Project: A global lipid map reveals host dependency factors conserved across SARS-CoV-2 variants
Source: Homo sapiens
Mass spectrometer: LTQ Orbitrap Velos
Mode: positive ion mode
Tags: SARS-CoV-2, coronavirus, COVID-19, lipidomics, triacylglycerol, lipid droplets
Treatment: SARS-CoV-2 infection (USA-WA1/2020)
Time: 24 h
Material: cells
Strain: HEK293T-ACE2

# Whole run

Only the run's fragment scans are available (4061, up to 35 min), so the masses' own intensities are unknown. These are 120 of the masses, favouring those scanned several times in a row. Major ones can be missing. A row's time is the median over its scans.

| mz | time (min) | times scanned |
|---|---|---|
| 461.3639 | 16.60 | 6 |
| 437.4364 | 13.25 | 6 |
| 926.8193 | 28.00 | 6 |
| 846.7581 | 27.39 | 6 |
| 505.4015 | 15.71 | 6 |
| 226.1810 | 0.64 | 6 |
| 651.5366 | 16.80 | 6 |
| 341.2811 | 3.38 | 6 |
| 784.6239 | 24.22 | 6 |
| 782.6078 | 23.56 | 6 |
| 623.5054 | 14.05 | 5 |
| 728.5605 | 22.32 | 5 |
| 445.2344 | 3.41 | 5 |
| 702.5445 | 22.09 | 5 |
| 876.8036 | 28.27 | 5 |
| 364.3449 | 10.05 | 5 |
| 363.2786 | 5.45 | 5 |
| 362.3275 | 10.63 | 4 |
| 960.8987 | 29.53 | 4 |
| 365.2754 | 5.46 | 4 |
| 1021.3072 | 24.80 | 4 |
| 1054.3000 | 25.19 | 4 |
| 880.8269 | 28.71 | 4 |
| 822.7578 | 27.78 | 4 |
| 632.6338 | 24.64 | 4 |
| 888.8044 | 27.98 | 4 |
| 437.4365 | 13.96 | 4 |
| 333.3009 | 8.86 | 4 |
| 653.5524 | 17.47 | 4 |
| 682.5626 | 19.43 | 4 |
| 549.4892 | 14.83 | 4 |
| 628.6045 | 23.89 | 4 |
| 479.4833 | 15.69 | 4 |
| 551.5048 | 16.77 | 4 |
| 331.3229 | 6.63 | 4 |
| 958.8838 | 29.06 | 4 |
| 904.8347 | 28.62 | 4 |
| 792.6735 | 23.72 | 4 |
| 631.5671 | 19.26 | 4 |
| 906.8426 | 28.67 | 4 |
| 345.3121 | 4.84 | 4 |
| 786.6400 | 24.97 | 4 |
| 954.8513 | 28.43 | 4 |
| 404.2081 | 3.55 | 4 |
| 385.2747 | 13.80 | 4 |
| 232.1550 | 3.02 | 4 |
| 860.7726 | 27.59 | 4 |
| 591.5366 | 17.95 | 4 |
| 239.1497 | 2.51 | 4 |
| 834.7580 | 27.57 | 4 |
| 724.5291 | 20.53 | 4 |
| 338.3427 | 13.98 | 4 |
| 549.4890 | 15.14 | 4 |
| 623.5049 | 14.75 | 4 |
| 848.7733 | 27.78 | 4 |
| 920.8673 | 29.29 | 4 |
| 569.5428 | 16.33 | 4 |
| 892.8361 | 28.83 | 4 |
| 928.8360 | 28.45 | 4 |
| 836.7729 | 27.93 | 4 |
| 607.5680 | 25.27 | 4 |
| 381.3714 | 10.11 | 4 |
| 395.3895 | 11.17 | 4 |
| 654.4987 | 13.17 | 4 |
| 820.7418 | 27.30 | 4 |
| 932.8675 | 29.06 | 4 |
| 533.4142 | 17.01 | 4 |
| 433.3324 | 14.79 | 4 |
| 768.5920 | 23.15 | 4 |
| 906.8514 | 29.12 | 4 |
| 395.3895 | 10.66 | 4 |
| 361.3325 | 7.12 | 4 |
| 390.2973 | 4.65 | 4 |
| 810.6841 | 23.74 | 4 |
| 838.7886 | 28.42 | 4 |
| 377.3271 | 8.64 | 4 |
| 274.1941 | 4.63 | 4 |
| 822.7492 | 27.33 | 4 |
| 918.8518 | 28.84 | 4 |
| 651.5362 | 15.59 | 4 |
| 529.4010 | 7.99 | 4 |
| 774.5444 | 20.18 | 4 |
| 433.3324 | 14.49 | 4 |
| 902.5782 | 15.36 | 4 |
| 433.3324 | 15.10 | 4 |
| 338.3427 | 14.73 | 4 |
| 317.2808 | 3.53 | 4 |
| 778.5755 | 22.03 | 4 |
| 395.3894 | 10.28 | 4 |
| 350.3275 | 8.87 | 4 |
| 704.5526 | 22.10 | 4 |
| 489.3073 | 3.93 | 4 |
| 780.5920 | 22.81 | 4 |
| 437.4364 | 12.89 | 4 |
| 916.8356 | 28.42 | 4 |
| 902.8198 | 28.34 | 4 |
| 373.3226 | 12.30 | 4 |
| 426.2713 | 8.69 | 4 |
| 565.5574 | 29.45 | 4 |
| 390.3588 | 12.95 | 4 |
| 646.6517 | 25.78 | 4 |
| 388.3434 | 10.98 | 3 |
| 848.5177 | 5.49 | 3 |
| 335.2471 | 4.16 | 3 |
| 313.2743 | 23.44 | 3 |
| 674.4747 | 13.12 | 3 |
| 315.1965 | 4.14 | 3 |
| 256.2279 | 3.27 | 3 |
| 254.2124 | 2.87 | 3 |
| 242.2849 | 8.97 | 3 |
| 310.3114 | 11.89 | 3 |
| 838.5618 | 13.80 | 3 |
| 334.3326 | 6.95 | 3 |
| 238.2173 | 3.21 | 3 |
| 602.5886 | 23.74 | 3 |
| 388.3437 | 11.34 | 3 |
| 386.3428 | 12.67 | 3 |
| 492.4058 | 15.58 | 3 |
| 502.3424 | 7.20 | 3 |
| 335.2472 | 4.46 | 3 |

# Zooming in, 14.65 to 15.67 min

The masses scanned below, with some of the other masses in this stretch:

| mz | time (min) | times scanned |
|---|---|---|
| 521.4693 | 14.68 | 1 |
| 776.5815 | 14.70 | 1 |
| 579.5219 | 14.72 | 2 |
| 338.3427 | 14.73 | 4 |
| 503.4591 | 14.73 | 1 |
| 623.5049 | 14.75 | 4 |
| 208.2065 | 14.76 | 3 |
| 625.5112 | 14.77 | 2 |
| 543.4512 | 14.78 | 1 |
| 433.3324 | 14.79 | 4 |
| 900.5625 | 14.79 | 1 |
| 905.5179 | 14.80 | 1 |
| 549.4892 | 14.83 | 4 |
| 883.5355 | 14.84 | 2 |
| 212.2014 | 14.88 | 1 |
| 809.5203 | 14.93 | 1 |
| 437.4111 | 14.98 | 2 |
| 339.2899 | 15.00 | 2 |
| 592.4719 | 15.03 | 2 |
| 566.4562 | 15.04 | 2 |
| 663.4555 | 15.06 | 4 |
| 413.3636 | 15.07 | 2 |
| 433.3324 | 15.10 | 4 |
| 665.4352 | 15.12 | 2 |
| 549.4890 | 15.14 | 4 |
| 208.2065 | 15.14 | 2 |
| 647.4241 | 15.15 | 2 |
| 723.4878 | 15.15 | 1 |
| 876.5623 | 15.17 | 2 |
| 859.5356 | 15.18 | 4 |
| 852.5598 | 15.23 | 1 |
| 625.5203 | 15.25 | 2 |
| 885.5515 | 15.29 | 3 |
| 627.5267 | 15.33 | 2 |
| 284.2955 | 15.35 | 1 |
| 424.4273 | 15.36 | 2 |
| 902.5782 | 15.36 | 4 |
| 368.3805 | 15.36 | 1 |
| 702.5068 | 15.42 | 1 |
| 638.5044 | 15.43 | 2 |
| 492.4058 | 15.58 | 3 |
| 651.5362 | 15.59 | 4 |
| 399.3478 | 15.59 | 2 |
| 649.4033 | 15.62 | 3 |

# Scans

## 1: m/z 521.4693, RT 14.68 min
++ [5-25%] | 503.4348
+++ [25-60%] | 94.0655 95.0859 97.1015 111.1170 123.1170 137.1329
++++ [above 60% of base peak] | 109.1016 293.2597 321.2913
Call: Formula candidates: C32H61N2O3+, score 0.73. Top candidate: [M+H]+ of C32H60N2O3. If C32H61N2O3+: fragments: 321.2913 C20H37N2O+, 293.2597 C18H33N2O+, 137.1329 C10H17+, 123.1170 C9H15+, 111.1170 C8H15+, 109.1016 C8H13+, 97.1015 C7H13+, 95.0859 C7H11+, 94.0655 C6H8N+.

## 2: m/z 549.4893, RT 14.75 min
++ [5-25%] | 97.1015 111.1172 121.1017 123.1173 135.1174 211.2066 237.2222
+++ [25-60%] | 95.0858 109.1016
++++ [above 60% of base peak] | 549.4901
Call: Ion formula C35H65O4+; adduct and structure open. Confidence 0.99.
Peak formulas, by exact mass: 95.0858 = C7H11+; 97.1015 = C7H13+; 109.1016 = C8H13+; 111.1172 = C8H15+; 121.1017 = C9H13+; 123.1173 = C9H15+; 135.1174 = C10H15+; 211.2066 = C14H27O+; 237.2222 = C16H29O+; 549.4901 = C35H65O4+ (precursor)

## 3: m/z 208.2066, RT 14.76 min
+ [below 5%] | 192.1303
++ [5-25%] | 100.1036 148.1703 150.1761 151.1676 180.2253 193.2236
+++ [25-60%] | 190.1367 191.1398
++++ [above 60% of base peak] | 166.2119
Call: Best ion formula, uncertain: C14H26N+. Some main peaks are unassigned, so the spectrum may be mixed.

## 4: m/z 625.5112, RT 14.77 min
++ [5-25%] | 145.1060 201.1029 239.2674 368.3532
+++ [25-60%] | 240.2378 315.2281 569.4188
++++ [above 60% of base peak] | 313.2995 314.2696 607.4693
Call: Best ion formula, uncertain: C41H67O4+. What was isolated is the M+2 isotope of that ion.

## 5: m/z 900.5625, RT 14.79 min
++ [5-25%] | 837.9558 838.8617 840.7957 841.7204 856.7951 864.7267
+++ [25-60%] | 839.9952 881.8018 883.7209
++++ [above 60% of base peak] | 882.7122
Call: Best ion formula, uncertain: C47H83NO13P+. This scan alone may not settle the call. Some main peaks are unassigned, so the spectrum may be mixed.

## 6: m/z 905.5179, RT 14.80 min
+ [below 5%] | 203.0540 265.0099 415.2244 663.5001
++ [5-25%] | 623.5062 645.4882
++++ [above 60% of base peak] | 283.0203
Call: [M+Na]+ of PI 38:6, C47H79O13P. Confidence 0.98.
Peak formulas, by exact mass: 283.0203 = C6H13NaO9P+

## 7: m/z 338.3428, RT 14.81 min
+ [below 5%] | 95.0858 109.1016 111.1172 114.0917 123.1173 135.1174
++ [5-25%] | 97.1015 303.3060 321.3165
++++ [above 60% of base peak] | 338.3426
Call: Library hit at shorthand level: FA 22:1 amide | C22H43NO | [M+H]+.
Peak formulas, by exact mass: 95.0858 = C7H11+; 97.1015 = C7H13+; 109.1016 = C8H13+; 111.1172 = C8H15+; 114.0917 = C6H12NO+; 123.1173 = C9H15+; 135.1174 = C10H15+; 303.3060 = C22H39+ loss of H2O + NH3; 321.3165 = C22H41O+ loss of NH3; 338.3426 = C22H44NO+ (precursor)

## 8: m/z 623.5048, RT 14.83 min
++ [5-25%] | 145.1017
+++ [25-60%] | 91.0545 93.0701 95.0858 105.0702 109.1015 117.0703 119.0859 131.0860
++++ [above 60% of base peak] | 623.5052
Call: Ion formula C41H67O4+; adduct and structure open. Confidence 0.98.
Peak formulas, by exact mass: 91.0545 = C7H7+; 93.0701 = C7H9+; 95.0858 = C7H11+; 105.0702 = C8H9+; 109.1015 = C8H13+; 117.0703 = C9H9+; 119.0859 = C9H11+; 131.0860 = C10H11+; 145.1017 = C11H13+; 623.5052 = C41H67O4+ (precursor)

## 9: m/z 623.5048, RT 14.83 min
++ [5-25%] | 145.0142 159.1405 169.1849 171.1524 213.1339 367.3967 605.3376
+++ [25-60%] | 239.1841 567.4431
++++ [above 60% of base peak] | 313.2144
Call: Ion formula C41H67O4+; adduct and structure open. This scan alone may not settle the call. Some main peaks are unassigned, so the spectrum may be mixed.

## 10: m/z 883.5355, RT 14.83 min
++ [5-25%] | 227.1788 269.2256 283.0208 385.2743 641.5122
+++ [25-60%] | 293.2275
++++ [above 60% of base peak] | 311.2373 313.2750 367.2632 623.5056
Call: Comes out with scan 6, and together they fit one molecule, C47H79O13P, as [M+Na]+ there and [M+H]+ here. [M+H]+ of PI 38:6, C47H79O13P. Confidence 0.94.
Peak formulas, by exact mass: 293.2275 = C22H29+; 311.2373 = C22H31O+; 313.2750 = C19H37O3+

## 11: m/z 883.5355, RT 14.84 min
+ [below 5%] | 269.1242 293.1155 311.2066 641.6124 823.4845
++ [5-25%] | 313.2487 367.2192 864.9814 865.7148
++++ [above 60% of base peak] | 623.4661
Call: Elutes with scan 6, and the two masses fit one molecule, C47H79O13P, as [M+Na]+ there and [M+H]+ here. Probably PI 38:6, C47H79O13P, as [M+H]+. This scan alone may not settle the call. Confidence 0.90.
Peak formulas, by exact mass: 293.1155 = C12H22O6P+; 311.2066 = C14H31O7+; 623.4661 = C33H68O8P+

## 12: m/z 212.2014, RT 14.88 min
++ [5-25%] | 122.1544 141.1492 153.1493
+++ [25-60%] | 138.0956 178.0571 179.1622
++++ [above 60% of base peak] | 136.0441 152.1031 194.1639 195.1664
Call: Best ion formula, uncertain: C13H26NO+. Some main peaks are unassigned, so the spectrum may be mixed.

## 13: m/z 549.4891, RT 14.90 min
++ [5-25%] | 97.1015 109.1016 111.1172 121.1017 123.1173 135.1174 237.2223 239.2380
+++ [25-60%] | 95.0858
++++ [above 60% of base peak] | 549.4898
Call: Likely formula C35H66O5 ([M+H-H2O]+, ion C35H65O4+). Confidence 0.92.
Peak formulas, by exact mass: 95.0858 = C7H11+; 97.1015 = C7H13+; 109.1016 = C8H13+; 111.1172 = C8H15+; 121.1017 = C9H13+; 123.1173 = C9H15+; 135.1174 = C10H15+; 237.2223 = C16H29O+; 239.2380 = C16H31O+; 549.4898 = C35H65O4+ (precursor)

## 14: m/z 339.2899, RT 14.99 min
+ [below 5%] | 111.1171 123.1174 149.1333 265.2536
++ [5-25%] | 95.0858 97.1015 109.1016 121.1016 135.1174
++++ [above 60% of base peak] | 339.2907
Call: Ion formula C21H39O3+; adduct and structure open. Confidence 1.00.
Peak formulas, by exact mass: 95.0858 = C7H11+; 97.1015 = C7H13+; 109.1016 = C8H13+; 111.1171 = C8H15+; 121.1016 = C9H13+; 123.1174 = C9H15+; 135.1174 = C10H15+; 149.1333 = C11H17+; 265.2536 = C18H33O+ loss of C3H6O2; 339.2907 = C21H39O3+ (precursor)

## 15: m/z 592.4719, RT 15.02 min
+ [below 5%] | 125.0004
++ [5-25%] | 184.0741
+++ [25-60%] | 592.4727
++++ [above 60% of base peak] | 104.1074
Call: [M+H]+ of LPC O-24:1, C32H66NO6P. Confidence 0.94.
Peak formulas, by exact mass: 104.1074 = C5H14NO+; 184.0741 = C5H15NO4P+; 592.4727 = C32H67NO6P+ (precursor)

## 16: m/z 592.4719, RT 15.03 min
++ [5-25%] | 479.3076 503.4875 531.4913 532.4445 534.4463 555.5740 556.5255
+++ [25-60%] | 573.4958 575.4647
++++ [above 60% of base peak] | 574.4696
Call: Ion formula C32H67NO6P+; adduct and structure open. This scan alone may not settle the call.

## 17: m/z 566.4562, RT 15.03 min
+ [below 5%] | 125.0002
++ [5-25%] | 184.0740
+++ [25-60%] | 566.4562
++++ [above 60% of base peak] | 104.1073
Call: Ion formula C30H65NO6P+; adduct and structure open. Confidence 1.00.
Peak formulas, by exact mass: 104.1073 = C5H14NO+; 184.0740 = C5H15NO4P+; 566.4562 = C30H65NO6P+ (precursor)

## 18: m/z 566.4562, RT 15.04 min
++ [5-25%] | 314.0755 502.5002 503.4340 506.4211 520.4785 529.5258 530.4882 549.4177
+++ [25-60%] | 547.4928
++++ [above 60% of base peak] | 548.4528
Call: Ion formula C30H65NO6P+; adduct and structure open. This scan alone may not settle the call.

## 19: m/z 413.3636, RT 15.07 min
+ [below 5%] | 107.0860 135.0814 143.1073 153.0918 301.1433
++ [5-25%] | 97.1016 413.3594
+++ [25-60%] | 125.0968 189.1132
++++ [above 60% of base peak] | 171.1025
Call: [M+H]+ of C25H48O4; a weak lead is 1-O-heptyl 10-O-octyl decanedioate, CCCCCCCCOC(=O)CCCCCCCCC(=O)OCCCCCCC or something close to it. Confidence 0.52.
Peak formulas, by exact mass: 97.1016 = C7H13+; 125.0968 = C8H13O+; 143.1073 = C8H15O2+; 153.0918 = C9H13O2+; 171.1025 = C9H15O3+; 189.1132 = C9H17O4+; 413.3594 = C25H49O4+ (precursor)

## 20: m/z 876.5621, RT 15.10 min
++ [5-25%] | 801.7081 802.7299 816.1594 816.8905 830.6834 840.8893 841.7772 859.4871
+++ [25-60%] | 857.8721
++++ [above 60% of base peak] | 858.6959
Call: Best ion formula, uncertain: C45H83NO13P+. Some main peaks are unassigned, so the spectrum may be mixed.

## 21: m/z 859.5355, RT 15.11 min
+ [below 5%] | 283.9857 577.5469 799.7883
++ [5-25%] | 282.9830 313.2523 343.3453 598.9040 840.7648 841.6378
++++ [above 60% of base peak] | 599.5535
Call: Best ion formula, uncertain: C45H80O13P+. This scan alone may not settle the call. Confidence 0.73.
Peak formulas, by exact mass: 599.5535 = C37H76O3P+

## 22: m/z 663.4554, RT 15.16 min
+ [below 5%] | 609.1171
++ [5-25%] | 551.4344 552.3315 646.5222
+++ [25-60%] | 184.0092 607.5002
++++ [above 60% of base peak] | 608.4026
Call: [M+H]+ of C42H63O4P; a weak lead is Tris(2,4-di-tert-butylphenyl)phosphate, CC(C)(C)c1ccc(OP(=O)(Oc2ccc(C(C)(C)C)cc2C(C)(C)C)Oc2ccc(C(C)(C)C)cc2C(C)(C)C)c(C(C)(C)C)c1 or something close to it. This scan alone may not settle the call. Confidence 0.66.
Peak formulas, by exact mass: 608.4026 = C38H57O4P+•
Chance of each structure for C42H63O4P [M+H]+: 0.40 Tris(2,4-di-tert-butylphenyl)phosphate, CC(C)(C)c1ccc(OP(=O)(Oc2ccc(C(C)(C)C)cc2C(C)(C)C)Oc2ccc(C(C)(C)C)cc2C(C)(C)C)c(C(C)(C)C)c1; 0.08 tris(3,5-ditert-butylphenyl) phosphate, CC(C)(C)c1cc(OP(=O)(Oc2cc(C(C)(C)C)cc(C(C)(C)C)c2)Oc2cc(C(C)(C)C)cc(C(C)(C)C)c2)cc(C(C)(C)C)c1; 0.52 other

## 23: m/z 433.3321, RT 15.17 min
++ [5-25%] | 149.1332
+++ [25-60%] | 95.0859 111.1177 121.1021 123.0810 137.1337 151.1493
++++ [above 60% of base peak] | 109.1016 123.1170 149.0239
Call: Ion formula C27H45O4+; adduct and structure open. Confidence 0.97.
Peak formulas, by exact mass: 95.0859 = C7H11+; 109.1016 = C8H13+; 111.1177 = C8H15+; 121.1021 = C9H13+; 123.0810 = C8H11O+; 123.1170 = C9H15+; 137.1337 = C10H17+; 149.0239 = C8H5O3+; 149.1332 = C11H17+; 151.1493 = C11H19+

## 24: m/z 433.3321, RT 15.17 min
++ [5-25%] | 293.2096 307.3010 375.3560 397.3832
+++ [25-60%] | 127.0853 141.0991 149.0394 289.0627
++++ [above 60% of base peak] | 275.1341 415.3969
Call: Best ion formula, uncertain: C27H45O4+. Some main peaks are unassigned, so the spectrum may be mixed.

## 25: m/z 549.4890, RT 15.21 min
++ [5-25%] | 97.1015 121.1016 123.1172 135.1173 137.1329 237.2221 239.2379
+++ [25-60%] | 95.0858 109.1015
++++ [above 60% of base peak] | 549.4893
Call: Likely formula C35H66O5 ([M+H-H2O]+, ion C35H65O4+). Confidence 0.91.
Peak formulas, by exact mass: 95.0858 = C7H11+; 97.1015 = C7H13+; 109.1015 = C8H13+; 121.1016 = C9H13+; 123.1172 = C9H15+; 135.1173 = C10H15+; 137.1329 = C10H17+; 237.2221 = C16H29O+; 239.2379 = C16H31O+; 549.4893 = C35H65O4+ (precursor)

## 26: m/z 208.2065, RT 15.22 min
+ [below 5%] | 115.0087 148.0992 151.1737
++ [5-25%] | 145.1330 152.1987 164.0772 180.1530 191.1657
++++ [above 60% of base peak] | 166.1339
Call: Best ion formula, uncertain: C14H26N+. Some main peaks are unassigned, so the spectrum may be mixed.

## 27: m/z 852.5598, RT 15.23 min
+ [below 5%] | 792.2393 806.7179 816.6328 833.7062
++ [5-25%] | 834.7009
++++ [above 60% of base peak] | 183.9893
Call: Best ion formula, uncertain: C43H83NO13P+. Another ion of the same compound would help confirm this. Confidence 0.74.

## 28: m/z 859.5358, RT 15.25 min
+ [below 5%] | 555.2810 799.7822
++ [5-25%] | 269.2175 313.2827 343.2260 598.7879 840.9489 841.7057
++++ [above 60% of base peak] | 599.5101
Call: Ion formula C45H80O13P+; adduct and structure open.

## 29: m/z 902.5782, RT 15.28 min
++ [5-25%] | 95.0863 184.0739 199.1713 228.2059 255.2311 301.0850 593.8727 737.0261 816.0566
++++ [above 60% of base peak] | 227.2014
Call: A weak lead: PI 38:5, C47H81O13P, [M+NH4]+. Confidence 0.56.
Peak formulas, by exact mass: 95.0863 = C7H11+; 184.0739 = C5H15NO4P+; 227.2014 = C14H27O2+; 301.0850 = C13H18O6P+

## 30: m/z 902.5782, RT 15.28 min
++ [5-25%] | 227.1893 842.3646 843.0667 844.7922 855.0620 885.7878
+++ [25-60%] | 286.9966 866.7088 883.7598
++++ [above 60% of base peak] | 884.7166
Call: Best ion formula, uncertain: C47H85NO13P+. Some main peaks are unassigned, so the spectrum may be mixed.

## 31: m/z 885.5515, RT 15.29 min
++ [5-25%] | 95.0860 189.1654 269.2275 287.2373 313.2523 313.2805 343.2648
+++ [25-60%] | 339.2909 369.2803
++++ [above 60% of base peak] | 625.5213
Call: Likely formula C47H81O13P ([M+H]+, ion C47H82O13P+). Confidence 0.95. Likely class: Glycerophospholipids.
Peak formulas, by exact mass: 95.0860 = C7H11+; 189.1654 = C14H21+; 269.2275 = C20H29+; 287.2373 = C20H31O+; 339.2909 = C21H39O3+; 343.2648 = C23H35O2+; 369.2803 = C25H37O2+

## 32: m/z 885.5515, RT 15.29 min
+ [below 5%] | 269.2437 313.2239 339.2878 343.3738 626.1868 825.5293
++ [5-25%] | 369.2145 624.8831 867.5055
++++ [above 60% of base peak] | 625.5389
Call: Likely formula C47H81O13P ([M+H]+, ion C47H82O13P+). Confidence 0.92. Likely class: Glycerophospholipids. This scan alone may not settle the call.
Peak formulas, by exact mass: 369.2145 = C16H33O9+; 625.5389 = C45H69O+

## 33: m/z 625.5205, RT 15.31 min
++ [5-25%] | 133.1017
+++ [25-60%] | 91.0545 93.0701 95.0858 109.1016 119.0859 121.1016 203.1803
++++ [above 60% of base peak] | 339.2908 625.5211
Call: Ion formula C41H69O4+; adduct and structure open. Confidence 0.98.
Peak formulas, by exact mass: 91.0545 = C7H7+; 93.0701 = C7H9+; 95.0858 = C7H11+; 109.1016 = C8H13+; 119.0859 = C9H11+; 121.1016 = C9H13+; 133.1017 = C10H13+; 203.1803 = C15H23+; 339.2908 = C21H39O3+; 625.5211 = C41H69O4+ (precursor)

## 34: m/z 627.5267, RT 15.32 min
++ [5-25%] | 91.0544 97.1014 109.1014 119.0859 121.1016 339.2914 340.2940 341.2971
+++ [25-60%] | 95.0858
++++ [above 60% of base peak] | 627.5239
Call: By mass alone: 121.1016 C9H13+, 119.0859 C9H11+, 109.1014 C8H13+, 97.1014 C7H13+, 95.0858 C7H11+, 91.0544 C7H7+. Possible markers: 91.0544 (benzyl or tropylium).

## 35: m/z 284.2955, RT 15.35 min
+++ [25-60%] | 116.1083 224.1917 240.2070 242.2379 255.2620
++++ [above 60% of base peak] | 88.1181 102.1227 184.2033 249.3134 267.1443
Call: Best ion formula, uncertain: C18H38NO+. Some main peaks are unassigned, so the spectrum may be mixed.

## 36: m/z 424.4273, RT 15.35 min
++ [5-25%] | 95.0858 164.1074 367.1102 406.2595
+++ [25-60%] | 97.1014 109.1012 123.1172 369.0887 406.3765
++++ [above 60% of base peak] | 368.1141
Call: By mass alone: 123.1172 C9H15+, 109.1012 C8H13+, 97.1014 C7H13+, 95.0858 C7H11+.

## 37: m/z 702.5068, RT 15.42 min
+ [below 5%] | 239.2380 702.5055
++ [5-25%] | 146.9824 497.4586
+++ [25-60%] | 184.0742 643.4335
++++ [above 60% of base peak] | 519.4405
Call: A weak lead: PC O-28:0;O, C36H74NO8P, [M+Na]+. Confidence 0.51.
Peak formulas, by exact mass: 146.9824 = C2H5NaO4P+; 497.4586 = C31H61O4+; 519.4405 = C31H60NaO4+; 643.4335 = C33H65NaO8P+ loss of C3H9N; 702.5055 = C36H74NNaO8P+ (precursor)

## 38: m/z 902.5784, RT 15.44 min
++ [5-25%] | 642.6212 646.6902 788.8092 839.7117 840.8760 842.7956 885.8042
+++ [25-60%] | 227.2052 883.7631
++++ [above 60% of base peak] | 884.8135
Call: Best ion formula, uncertain: C47H85NO13P+. Some main peaks are unassigned, so the spectrum may be mixed.

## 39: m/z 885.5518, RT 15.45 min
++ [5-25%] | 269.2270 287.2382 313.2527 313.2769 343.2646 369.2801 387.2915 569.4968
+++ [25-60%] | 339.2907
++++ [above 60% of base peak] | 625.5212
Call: Likely formula C47H81O13P ([M+H]+, ion C47H82O13P+). Confidence 0.94. Likely class: Glycerophospholipids.
Peak formulas, by exact mass: 269.2270 = C20H29+; 287.2382 = C20H31O+; 313.2527 = C22H33O+; 339.2907 = C21H39O3+; 343.2646 = C23H35O2+; 369.2801 = C25H37O2+; 387.2915 = C25H39O3+; 569.4968 = C38H65O3+

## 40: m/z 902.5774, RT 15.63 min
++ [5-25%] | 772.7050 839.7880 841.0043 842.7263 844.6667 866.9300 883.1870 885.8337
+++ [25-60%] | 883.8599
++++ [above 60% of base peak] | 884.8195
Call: Best ion formula, uncertain: C47H85NO13P+. Another ion of the same compound would help confirm this. Some main peaks are unassigned, so the spectrum may be mixed.

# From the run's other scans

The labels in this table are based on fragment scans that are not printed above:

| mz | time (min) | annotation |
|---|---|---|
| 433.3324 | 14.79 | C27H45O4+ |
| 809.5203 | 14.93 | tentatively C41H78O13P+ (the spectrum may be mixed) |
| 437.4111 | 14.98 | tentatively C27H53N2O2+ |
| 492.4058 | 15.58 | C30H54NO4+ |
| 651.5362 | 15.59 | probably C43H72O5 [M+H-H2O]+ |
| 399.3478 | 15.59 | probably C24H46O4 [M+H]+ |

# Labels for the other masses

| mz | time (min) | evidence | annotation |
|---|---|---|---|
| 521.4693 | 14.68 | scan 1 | unknown |
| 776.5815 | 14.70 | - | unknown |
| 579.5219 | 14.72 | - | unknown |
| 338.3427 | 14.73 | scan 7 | putatively FA 22:1 amide, C22H43NO [M+H]+, usually a lab contaminant |
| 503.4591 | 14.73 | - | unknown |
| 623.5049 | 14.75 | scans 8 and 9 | C41H67O4+ |
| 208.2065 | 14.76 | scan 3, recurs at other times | tentatively C14H26N+ (the spectrum may be mixed) (perhaps background, or a peak's tail) |
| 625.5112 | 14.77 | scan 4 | perhaps an isotope peak of C41H67O4+ |
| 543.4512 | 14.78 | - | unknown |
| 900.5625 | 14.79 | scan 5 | tentatively C47H83NO13P+ (the spectrum may be mixed) |
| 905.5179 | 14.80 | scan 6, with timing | probably [M+Na]+ of the molecule that gives 883.5355 (PI 38:6) |
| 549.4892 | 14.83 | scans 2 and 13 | probably C35H66O5 [M+H-H2O]+ |
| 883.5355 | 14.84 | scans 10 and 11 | PI 38:6, C47H79O13P [M+H]+ |
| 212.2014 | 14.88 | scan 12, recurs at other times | tentatively C13H26NO+ (the spectrum may be mixed) (perhaps background, or a peak's tail) |
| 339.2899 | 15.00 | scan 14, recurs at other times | C21H39O3+ (perhaps background, or a peak's tail) |
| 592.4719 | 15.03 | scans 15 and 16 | LPC O-24:1, C32H66NO6P [M+H]+ |
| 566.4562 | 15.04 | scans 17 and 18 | C30H65NO6P+ |
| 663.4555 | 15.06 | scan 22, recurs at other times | tentatively Tris(2,4-di-tert-butylphenyl)phosphate or an isomer, C42H63O4P [M+H]+, usually a lab contaminant (perhaps background, or a peak's tail) |
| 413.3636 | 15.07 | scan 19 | tentatively 1-O-heptyl 10-O-octyl decanedioate or an isomer, C25H48O4 [M+H]+, usually a lab contaminant |
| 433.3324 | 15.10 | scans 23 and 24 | C27H45O4+ |
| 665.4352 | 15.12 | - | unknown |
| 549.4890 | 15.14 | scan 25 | probably C35H66O5 [M+H-H2O]+ |
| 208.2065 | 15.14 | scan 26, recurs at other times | tentatively C14H26N+ (the spectrum may be mixed) (perhaps background, or a peak's tail) |
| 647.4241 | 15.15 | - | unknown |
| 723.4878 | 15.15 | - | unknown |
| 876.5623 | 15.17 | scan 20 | tentatively C45H83NO13P+ (the spectrum may be mixed) |
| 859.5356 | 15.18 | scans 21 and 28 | tentatively C45H80O13P+ |
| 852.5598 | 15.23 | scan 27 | tentatively C43H83NO13P+ |
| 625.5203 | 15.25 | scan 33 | C41H69O4+ |
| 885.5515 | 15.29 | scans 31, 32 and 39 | probably C47H81O13P [M+H]+ |
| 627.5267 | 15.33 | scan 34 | unknown |
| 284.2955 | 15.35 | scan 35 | tentatively C18H38NO+ (the spectrum may be mixed) |
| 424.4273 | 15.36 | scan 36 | unknown |
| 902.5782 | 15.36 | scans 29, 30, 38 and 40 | tentatively PI 38:5, C47H81O13P [M+NH4]+ |
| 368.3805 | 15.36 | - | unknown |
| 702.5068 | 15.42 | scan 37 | tentatively PC O-28:0;O, C36H74NO8P [M+Na]+ |
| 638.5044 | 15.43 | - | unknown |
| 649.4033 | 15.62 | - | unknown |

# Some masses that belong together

- At 14.84 min, 2 masses probably come from one molecule, PI 38:6 (C47H79O13P): 883.5355 [M+H]+ and 905.5179 [M+Na]+.